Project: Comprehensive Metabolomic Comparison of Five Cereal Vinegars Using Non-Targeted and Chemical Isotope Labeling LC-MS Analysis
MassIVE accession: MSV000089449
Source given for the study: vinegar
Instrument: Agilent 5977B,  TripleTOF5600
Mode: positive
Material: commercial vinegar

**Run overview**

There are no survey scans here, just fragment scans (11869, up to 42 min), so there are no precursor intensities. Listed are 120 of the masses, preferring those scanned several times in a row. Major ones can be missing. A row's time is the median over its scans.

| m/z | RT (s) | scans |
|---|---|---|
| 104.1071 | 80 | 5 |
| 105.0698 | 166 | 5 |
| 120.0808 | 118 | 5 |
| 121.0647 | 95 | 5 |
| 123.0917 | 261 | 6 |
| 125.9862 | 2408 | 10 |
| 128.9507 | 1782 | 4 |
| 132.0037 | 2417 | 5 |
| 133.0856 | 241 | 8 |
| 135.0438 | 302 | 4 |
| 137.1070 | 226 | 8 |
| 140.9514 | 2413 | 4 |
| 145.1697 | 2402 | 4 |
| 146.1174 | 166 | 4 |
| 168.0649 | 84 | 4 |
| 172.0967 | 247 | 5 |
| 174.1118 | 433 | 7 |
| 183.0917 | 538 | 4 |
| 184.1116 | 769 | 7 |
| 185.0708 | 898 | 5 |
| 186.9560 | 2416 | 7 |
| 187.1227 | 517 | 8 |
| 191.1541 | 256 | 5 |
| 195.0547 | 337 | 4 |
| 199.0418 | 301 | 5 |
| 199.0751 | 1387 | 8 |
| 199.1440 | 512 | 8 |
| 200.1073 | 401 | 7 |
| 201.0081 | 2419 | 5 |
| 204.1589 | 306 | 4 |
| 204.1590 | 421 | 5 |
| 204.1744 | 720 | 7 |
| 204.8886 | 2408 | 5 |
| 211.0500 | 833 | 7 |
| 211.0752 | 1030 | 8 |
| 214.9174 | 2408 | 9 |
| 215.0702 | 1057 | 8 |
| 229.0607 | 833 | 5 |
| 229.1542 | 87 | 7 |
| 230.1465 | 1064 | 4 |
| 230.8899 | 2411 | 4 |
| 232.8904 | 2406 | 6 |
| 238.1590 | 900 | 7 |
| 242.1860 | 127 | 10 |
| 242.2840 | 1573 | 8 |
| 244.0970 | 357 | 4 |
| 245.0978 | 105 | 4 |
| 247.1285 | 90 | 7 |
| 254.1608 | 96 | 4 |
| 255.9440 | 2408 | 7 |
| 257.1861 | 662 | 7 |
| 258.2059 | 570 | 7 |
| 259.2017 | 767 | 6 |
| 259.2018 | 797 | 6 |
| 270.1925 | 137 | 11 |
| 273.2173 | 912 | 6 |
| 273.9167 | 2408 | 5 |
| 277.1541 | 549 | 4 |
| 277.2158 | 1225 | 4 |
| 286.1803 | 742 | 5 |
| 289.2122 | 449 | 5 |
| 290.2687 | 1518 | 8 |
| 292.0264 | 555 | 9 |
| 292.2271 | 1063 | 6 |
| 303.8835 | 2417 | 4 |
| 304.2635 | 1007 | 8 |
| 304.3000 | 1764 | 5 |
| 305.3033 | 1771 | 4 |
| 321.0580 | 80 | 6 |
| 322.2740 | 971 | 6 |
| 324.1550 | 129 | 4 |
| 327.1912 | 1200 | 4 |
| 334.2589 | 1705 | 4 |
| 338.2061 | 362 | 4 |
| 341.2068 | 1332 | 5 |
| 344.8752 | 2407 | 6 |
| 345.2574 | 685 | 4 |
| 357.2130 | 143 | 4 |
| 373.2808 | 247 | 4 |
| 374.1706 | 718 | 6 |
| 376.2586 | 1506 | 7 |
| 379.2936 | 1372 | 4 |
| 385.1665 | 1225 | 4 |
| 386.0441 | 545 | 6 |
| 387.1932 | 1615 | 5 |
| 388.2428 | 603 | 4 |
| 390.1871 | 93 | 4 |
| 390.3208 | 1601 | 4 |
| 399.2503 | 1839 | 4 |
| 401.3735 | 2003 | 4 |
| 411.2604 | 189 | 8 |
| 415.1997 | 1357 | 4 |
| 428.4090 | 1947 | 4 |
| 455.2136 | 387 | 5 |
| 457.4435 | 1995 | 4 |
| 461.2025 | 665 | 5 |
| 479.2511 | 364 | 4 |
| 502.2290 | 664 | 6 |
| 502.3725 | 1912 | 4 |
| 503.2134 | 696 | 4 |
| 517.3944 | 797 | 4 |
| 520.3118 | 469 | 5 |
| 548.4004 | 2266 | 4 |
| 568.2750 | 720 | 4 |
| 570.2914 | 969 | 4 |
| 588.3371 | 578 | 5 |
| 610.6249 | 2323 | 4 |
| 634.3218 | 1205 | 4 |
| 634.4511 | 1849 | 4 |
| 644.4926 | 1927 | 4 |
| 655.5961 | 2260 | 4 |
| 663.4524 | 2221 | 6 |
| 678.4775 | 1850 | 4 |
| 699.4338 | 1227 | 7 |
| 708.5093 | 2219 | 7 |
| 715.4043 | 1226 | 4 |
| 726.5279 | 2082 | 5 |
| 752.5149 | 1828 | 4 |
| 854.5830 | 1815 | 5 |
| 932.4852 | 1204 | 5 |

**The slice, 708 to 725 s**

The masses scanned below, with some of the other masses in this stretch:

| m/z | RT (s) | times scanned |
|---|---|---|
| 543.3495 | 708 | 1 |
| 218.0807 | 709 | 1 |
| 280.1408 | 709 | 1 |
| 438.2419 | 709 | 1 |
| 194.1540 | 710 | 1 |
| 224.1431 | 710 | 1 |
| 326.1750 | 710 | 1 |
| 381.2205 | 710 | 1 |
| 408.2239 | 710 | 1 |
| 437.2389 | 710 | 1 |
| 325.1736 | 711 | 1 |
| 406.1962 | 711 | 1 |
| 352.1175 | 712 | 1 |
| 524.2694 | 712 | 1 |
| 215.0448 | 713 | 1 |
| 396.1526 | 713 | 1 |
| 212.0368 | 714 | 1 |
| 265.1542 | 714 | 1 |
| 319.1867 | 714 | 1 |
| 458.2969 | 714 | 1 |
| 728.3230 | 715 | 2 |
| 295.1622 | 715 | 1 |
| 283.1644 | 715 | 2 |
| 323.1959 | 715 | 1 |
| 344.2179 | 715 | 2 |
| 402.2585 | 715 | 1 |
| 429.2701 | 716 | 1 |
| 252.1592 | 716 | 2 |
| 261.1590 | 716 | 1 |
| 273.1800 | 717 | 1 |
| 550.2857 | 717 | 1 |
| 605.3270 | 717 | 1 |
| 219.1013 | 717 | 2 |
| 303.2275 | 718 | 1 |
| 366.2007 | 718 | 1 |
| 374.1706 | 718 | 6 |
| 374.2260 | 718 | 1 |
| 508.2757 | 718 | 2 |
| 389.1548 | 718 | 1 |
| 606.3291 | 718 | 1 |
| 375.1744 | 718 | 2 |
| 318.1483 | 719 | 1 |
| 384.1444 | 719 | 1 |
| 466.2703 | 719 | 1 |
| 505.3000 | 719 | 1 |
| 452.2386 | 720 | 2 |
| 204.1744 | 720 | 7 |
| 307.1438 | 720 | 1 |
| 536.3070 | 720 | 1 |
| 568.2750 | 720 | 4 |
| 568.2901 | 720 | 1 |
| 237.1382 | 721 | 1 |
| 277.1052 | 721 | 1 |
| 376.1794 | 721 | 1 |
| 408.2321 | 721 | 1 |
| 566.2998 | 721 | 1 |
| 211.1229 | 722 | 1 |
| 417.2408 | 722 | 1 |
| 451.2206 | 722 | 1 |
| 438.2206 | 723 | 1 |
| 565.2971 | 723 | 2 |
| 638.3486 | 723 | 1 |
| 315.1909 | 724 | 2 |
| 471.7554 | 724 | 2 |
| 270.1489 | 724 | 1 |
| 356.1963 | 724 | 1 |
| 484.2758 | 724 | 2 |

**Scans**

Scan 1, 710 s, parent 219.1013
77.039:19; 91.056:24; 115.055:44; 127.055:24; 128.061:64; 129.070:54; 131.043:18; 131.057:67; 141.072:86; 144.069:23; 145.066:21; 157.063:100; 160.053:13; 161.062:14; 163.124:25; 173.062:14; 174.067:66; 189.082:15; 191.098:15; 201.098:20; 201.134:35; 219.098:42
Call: The ion is C13H15O3+.

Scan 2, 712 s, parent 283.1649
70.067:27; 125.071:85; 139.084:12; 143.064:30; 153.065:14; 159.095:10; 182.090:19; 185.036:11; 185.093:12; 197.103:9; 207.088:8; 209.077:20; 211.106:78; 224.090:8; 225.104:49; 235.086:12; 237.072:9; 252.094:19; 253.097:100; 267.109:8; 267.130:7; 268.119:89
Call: Best ion formula, uncertain: C14H23N2O4+. Another ion of the same compound would help confirm this. Much of the strong signal is not assigned to this ion.

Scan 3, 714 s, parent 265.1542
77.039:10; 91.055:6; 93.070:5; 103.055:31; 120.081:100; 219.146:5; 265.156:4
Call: [M+H]+ of C14H20N2O3; a weak lead is Phenylalanylvaline, CC(C)C(NC(=O)C(N)Cc1ccccc1)C(=O)O or something close to it. Class: Carboxylic acids and derivatives.
Peak assignments: 77.039 C6H5+; 91.055 C7H7+; 93.070 C7H9+; 103.055 C8H7+; 120.081 C8H10N+; 265.156 C14H21N2O3+ (precursor)

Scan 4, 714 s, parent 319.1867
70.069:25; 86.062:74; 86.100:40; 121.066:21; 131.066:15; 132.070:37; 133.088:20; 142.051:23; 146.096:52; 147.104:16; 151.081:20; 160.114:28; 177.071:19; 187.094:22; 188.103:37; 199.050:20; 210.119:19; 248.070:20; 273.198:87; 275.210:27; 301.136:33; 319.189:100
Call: By mass alone: 121.066 C8H9O+. Formula: undetermined. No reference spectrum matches.

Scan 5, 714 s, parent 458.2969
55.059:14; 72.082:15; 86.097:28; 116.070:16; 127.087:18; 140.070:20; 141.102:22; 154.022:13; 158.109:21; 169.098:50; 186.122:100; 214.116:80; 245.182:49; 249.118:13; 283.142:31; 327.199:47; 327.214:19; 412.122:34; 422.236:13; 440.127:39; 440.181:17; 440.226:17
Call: By mass alone: 116.070 C5H10NO2+, 86.097 C5H12N+. Possible markers: 86.097 (leucine or isoleucine immonium). Formula: undetermined. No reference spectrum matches.

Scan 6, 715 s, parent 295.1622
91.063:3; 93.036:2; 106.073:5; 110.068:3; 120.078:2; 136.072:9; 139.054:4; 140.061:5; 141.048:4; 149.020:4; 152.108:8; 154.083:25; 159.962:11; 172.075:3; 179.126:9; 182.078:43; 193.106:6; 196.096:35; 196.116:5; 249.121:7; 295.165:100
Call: Best ion formula, uncertain: C13H24N2NaO4+.
Structure candidates for C13H24N2O4 [M+Na]+, most likely first: CC(=O)NC(C(=O)NC(CC(C)C)C(=O)O)C(C)C: 6%; CC(C)CC(NC(=O)C(CC(C)C)NC=O)C(=O)O (in silico): 4%; other: 90%
Peak assignments: 120.078 C6H11NNa+; 139.054 C11H7+; 149.020 C6H6NaO3+; 152.108 C9H14NO+; 154.083 C6H13NNaO2+; 172.075 C11H10NO+; 182.078 C7H13NNaO3+; 249.121 C11H18N2NaO3+; 295.165 C13H24N2NaO4+ (precursor)

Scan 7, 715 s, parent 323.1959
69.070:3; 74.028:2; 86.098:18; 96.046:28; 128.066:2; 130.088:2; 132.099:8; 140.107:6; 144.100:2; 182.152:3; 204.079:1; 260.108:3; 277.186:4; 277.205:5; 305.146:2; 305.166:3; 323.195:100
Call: By mass alone: 86.098 C5H12N+, 69.070 C5H9+. Possible markers: 86.098 (leucine or isoleucine immonium). Formula: undetermined. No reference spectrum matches.

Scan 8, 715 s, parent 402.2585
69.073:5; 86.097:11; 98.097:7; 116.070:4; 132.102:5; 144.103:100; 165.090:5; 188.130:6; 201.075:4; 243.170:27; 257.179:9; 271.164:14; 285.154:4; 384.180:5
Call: Ion C19H36N3O6+, likely [M+H]+ of C19H35N3O6; structure open. Class: Carboxylic acids and derivatives.
Peak assignments: 86.097 C5H12N+; 98.097 C6H12N+; 116.070 C5H10NO2+; 132.102 C6H14NO2+; 144.103 C7H14NO2+; 165.090 C10H13O2+; 243.170 C12H23N2O3+; 271.164 C13H23N2O4+

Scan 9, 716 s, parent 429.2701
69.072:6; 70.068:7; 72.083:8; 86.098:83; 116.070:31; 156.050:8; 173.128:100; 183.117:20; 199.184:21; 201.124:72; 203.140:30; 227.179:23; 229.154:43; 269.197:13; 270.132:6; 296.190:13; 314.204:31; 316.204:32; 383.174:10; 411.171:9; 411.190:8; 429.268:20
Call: Ion C20H37N4O6+, likely [M+H]+ of C20H36N4O6; structure open.
Peak assignments: 116.070 C5H10NO2+; 156.050 C3H10NO6+; 173.128 C8H17N2O2+; 183.117 C14H15+; 201.124 C9H17N2O3+; 203.140 C9H19N2O3+; 227.179 C17H23+; 229.154 C11H21N2O3+; 269.197 C13H25N4O2+; 316.204 C18H26N3O2+; 429.268 C20H37N4O6+ (precursor)

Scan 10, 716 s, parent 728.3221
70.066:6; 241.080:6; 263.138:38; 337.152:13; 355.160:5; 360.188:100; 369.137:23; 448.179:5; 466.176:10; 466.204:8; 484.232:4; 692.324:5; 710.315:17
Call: Ion C34H46N7O11+, likely [M+H]+ of C34H45N7O11; structure open.
Peak assignments: 70.066 C4H8N+; 263.138 C14H19N2O3+; 710.315 C34H44N7O10+

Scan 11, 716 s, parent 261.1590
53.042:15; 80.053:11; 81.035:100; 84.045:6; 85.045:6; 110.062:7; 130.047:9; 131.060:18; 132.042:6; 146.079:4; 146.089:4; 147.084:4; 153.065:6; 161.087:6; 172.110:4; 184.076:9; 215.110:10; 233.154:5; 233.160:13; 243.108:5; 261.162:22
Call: Ion C15H21N2O2+, likely [M+H]+ of C15H20N2O2; structure open.
Peak assignments: 81.035 C5H5O+; 84.045 C4H6NO+; 131.060 C8H7N2+; 184.076 C12H10NO+; 261.162 C15H21N2O2+ (precursor)

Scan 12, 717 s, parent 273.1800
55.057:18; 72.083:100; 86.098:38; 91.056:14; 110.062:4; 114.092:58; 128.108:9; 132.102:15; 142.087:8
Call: The ion is C13H25N2O4+. A better scan would help confirm this. Much of the strong signal is not assigned to this ion.

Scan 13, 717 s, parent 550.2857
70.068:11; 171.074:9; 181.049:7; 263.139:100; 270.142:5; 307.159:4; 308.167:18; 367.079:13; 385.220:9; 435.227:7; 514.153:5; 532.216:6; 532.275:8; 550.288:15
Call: Formula: undetermined. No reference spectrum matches.

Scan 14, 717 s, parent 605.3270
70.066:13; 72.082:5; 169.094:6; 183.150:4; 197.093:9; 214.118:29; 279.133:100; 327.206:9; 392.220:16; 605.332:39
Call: Ion C29H45N6O8+, likely [M+H]+ of C29H44N6O8; structure open. Class: Polypeptides.
Peak assignments: 70.066 C4H8N+; 183.150 C10H19N2O+; 197.093 C9H13N2O3+; 214.118 C9H16N3O3+; 605.332 C29H45N6O8+ (precursor)

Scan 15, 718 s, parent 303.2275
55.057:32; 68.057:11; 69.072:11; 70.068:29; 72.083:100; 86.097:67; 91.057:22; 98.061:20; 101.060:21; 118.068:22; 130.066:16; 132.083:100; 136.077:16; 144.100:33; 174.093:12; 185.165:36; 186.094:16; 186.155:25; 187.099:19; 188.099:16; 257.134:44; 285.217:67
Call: Losses from the precursor: H2O to 285.217. By mass alone: 98.061 C5H8NO+, 86.097 C5H12N+. Possible markers: 86.097 (leucine or isoleucine immonium). Formula: undetermined. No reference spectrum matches.

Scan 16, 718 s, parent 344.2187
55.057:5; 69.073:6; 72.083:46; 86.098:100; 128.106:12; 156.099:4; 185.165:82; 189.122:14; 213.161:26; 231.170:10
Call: Ion C16H30N3O5+, likely [M+H]+ of C16H29N3O5; structure open.
Peak assignments: 86.098 C5H12N+; 128.106 C7H14NO+; 185.165 C10H21N2O+; 189.122 C8H17N2O3+; 213.161 C11H21N2O2+; 231.170 C11H23N2O3+

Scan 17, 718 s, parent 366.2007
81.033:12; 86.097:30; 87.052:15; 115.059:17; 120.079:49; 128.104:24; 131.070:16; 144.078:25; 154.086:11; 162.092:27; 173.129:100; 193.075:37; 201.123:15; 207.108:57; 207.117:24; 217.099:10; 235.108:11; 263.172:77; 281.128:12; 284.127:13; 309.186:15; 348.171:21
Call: By mass alone: 86.097 C5H12N+. Possible markers: 86.097 (leucine or isoleucine immonium). Formula: undetermined. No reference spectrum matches.

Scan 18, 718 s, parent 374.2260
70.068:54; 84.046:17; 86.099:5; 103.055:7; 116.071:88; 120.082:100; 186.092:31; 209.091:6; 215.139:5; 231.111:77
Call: By mass alone: 120.082 C8H10N+, 116.071 C5H10NO2+, 103.055 C8H7+. Possible markers: 120.082 (phenylalanine immonium). Formula: undetermined. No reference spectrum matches.

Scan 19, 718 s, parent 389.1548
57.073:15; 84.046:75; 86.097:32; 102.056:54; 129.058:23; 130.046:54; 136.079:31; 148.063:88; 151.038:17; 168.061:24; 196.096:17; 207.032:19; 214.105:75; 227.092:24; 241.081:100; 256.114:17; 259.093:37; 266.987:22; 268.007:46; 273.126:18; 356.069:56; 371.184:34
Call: By mass alone: 102.056 C4H8NO2+, 86.097 C5H12N+. Possible markers: 86.097 (leucine or isoleucine immonium). Formula: undetermined. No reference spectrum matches.

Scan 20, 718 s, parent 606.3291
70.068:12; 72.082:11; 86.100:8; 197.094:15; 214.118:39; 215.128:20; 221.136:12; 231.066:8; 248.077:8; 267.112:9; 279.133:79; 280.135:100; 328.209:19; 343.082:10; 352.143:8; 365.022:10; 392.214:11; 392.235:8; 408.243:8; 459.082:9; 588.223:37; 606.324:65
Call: Ion C29H45N6O8+, likely [M+H]+ of C29H44N6O8; structure open. The selected precursor is its M+1 isotope peak.

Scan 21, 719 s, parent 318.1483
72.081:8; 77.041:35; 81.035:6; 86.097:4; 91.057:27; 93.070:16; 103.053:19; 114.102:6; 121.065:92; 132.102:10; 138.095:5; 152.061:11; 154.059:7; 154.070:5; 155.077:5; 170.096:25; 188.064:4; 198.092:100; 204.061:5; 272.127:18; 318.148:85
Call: By mass alone: 170.096 C12H12N+, 114.102 C5H12N3+, 93.070 C7H9+, 72.081 C4H10N+. Tentative formulas, best first: C18H21FNO3+, score 0.32. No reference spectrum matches.

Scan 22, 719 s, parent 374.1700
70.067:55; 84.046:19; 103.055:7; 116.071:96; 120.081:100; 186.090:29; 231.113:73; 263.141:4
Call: [M+H]+ of C19H23N3O5; a weak lead is O=C1CCC(C(=O)NC(Cc2ccccc2)C(=O)N2CCCC2C(=O)O)N1 or something close to it.
Peak assignments: 103.055 C8H7+; 116.071 C5H10NO2+; 120.081 C8H10N+; 186.090 C12H12NO+; 231.113 C13H15N2O2+; 263.141 C14H19N2O3+

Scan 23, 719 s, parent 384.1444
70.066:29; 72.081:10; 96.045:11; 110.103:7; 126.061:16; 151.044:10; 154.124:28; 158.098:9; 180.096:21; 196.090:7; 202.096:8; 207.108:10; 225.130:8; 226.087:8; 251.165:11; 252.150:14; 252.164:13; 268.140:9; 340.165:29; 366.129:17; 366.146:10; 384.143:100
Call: By mass alone: 96.045 C5H6NO+, 72.081 C4H10N+, 70.066 C4H8N+. Possible markers: 70.066 (proline immonium). Formula: undetermined. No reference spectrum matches.

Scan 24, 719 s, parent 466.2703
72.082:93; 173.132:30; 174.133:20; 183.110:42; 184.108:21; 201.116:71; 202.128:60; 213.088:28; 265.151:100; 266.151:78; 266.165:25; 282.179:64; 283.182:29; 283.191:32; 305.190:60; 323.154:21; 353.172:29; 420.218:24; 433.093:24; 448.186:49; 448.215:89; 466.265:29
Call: Best ion formula, uncertain: C23H37N4O6+. The selected precursor is its M+1 isotope peak.

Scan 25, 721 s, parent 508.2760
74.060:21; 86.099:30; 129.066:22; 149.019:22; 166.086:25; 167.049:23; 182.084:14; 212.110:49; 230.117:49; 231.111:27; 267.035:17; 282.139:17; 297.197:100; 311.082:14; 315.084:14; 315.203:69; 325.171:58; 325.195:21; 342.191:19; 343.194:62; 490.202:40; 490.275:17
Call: By mass alone: 74.060 C3H8NO+. Formula: undetermined. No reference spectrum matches.

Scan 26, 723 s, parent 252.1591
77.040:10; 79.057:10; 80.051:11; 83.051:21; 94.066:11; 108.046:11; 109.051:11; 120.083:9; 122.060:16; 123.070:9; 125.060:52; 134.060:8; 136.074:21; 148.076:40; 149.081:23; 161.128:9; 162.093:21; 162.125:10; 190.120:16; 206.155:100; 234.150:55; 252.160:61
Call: Ion C14H22NO3+, likely [M+H]+ of C14H21NO3; structure open.
Peak assignments: 77.040 C6H5+; 80.051 C5H6N+; 94.066 C6H8N+; 108.046 C6H6NO+; 122.060 C7H8NO+; 125.060 C7H9O2+; 134.060 C8H8NO+; 148.076 C9H10NO+; 206.155 C13H20NO+; 234.150 C14H20NO2+; 252.160 C14H22NO3+ (precursor)

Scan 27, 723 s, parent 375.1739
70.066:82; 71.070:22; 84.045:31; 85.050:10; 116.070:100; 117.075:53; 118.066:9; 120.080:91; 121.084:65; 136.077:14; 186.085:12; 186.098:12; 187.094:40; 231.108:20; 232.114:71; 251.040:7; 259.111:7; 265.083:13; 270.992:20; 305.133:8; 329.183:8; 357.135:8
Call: [M+H]+ of C19H23N3O5; a weak lead is O=C1CCC(C(=O)NC(Cc2ccccc2)C(=O)N2CCCC2C(=O)O)N1 or something close to it. The selected precursor is its M+1 isotope peak.

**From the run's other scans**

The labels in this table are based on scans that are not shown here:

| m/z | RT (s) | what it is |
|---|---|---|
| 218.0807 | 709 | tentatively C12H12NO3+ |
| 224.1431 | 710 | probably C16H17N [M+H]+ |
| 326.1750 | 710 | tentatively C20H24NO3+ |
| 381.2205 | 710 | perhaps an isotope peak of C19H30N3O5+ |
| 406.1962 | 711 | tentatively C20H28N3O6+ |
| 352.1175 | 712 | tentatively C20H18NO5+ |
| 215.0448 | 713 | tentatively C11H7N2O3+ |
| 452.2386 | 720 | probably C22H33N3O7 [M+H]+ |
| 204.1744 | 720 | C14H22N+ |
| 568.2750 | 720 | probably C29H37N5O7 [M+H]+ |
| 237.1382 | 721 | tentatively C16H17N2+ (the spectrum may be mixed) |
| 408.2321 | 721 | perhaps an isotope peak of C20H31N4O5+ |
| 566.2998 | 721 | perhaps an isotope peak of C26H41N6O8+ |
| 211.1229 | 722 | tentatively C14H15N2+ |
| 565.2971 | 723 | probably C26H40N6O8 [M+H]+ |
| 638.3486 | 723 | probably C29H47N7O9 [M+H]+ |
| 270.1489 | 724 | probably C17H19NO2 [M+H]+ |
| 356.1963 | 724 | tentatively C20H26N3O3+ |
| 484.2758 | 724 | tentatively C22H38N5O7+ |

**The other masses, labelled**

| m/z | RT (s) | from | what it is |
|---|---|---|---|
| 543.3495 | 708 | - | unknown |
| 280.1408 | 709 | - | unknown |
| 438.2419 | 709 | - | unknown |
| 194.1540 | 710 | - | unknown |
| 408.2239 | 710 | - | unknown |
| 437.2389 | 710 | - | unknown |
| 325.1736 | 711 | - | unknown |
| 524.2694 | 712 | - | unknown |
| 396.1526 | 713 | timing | probably [M+Na]+ of the molecule that gives 374.1706 (C19H23N3O5) |
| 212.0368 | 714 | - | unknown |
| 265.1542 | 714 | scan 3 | tentatively Phenylalanylvaline or an isomer, C14H20N2O3 [M+H]+ |
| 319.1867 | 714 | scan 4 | unknown |
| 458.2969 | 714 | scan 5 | unknown |
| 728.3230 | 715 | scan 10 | probably C34H45N7O11 [M+H]+ |
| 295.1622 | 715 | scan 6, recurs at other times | tentatively C13H24N2NaO4+ (perhaps background, or a peak's tail) |
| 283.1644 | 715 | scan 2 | tentatively C14H23N2O4+ (the spectrum may be mixed) |
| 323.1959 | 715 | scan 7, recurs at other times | unknown (perhaps background, or a peak's tail) |
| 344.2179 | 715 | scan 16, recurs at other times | probably C16H29N3O5 [M+H]+ (perhaps background, or a peak's tail) |
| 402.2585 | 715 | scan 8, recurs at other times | probably C19H35N3O6 [M+H]+ (perhaps background, or a peak's tail) |
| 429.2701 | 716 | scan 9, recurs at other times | probably C20H36N4O6 [M+H]+ (perhaps background, or a peak's tail) |
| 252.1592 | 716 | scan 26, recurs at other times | probably C14H21NO3 [M+H]+ (perhaps background, or a peak's tail) |
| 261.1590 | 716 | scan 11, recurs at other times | probably C15H20N2O2 [M+H]+ (perhaps background, or a peak's tail) |
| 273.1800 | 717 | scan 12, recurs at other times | probably C13H25N2O4+ (the spectrum may be mixed) (perhaps background, or a peak's tail) |
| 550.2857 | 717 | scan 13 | unknown |
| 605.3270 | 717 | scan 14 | probably C29H44N6O8 [M+H]+ |
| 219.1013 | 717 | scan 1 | probably C13H15O3+ |
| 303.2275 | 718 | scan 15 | unknown |
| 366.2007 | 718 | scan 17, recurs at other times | unknown (perhaps background, or a peak's tail) |
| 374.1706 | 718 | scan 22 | tentatively O=C1CCC(C(=O)NC(Cc2ccccc2)C(=O)N2CCCC2C(=O)O)N1 or an isomer, C19H23N3O5 [M+H]+ |
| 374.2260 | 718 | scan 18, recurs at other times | unknown (perhaps background, or a peak's tail) |
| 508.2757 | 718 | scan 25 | unknown |
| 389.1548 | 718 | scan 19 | unknown |
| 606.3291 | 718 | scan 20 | perhaps an isotope peak of C29H45N6O8+ |
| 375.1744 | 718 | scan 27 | perhaps an isotope peak of C19H24N3O5+ |
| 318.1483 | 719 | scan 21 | unknown |
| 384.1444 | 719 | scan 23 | unknown |
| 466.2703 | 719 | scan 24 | perhaps an isotope peak of C23H37N4O6+ |
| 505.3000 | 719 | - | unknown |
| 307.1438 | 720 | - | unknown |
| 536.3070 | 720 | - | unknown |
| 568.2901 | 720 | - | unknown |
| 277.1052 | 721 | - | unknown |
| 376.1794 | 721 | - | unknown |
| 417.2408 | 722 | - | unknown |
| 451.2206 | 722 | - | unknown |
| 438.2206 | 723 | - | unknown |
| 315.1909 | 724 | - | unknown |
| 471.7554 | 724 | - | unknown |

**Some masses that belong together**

- At 718 s, 2 masses probably come from one molecule, tentatively O=C1CCC(C(=O)NC(Cc2ccccc2)C(=O)N2CCCC2C(=O)O)N1 or an isomer (C19H23N3O5): 374.1706 [M+H]+ and 396.1526 [M+Na]+.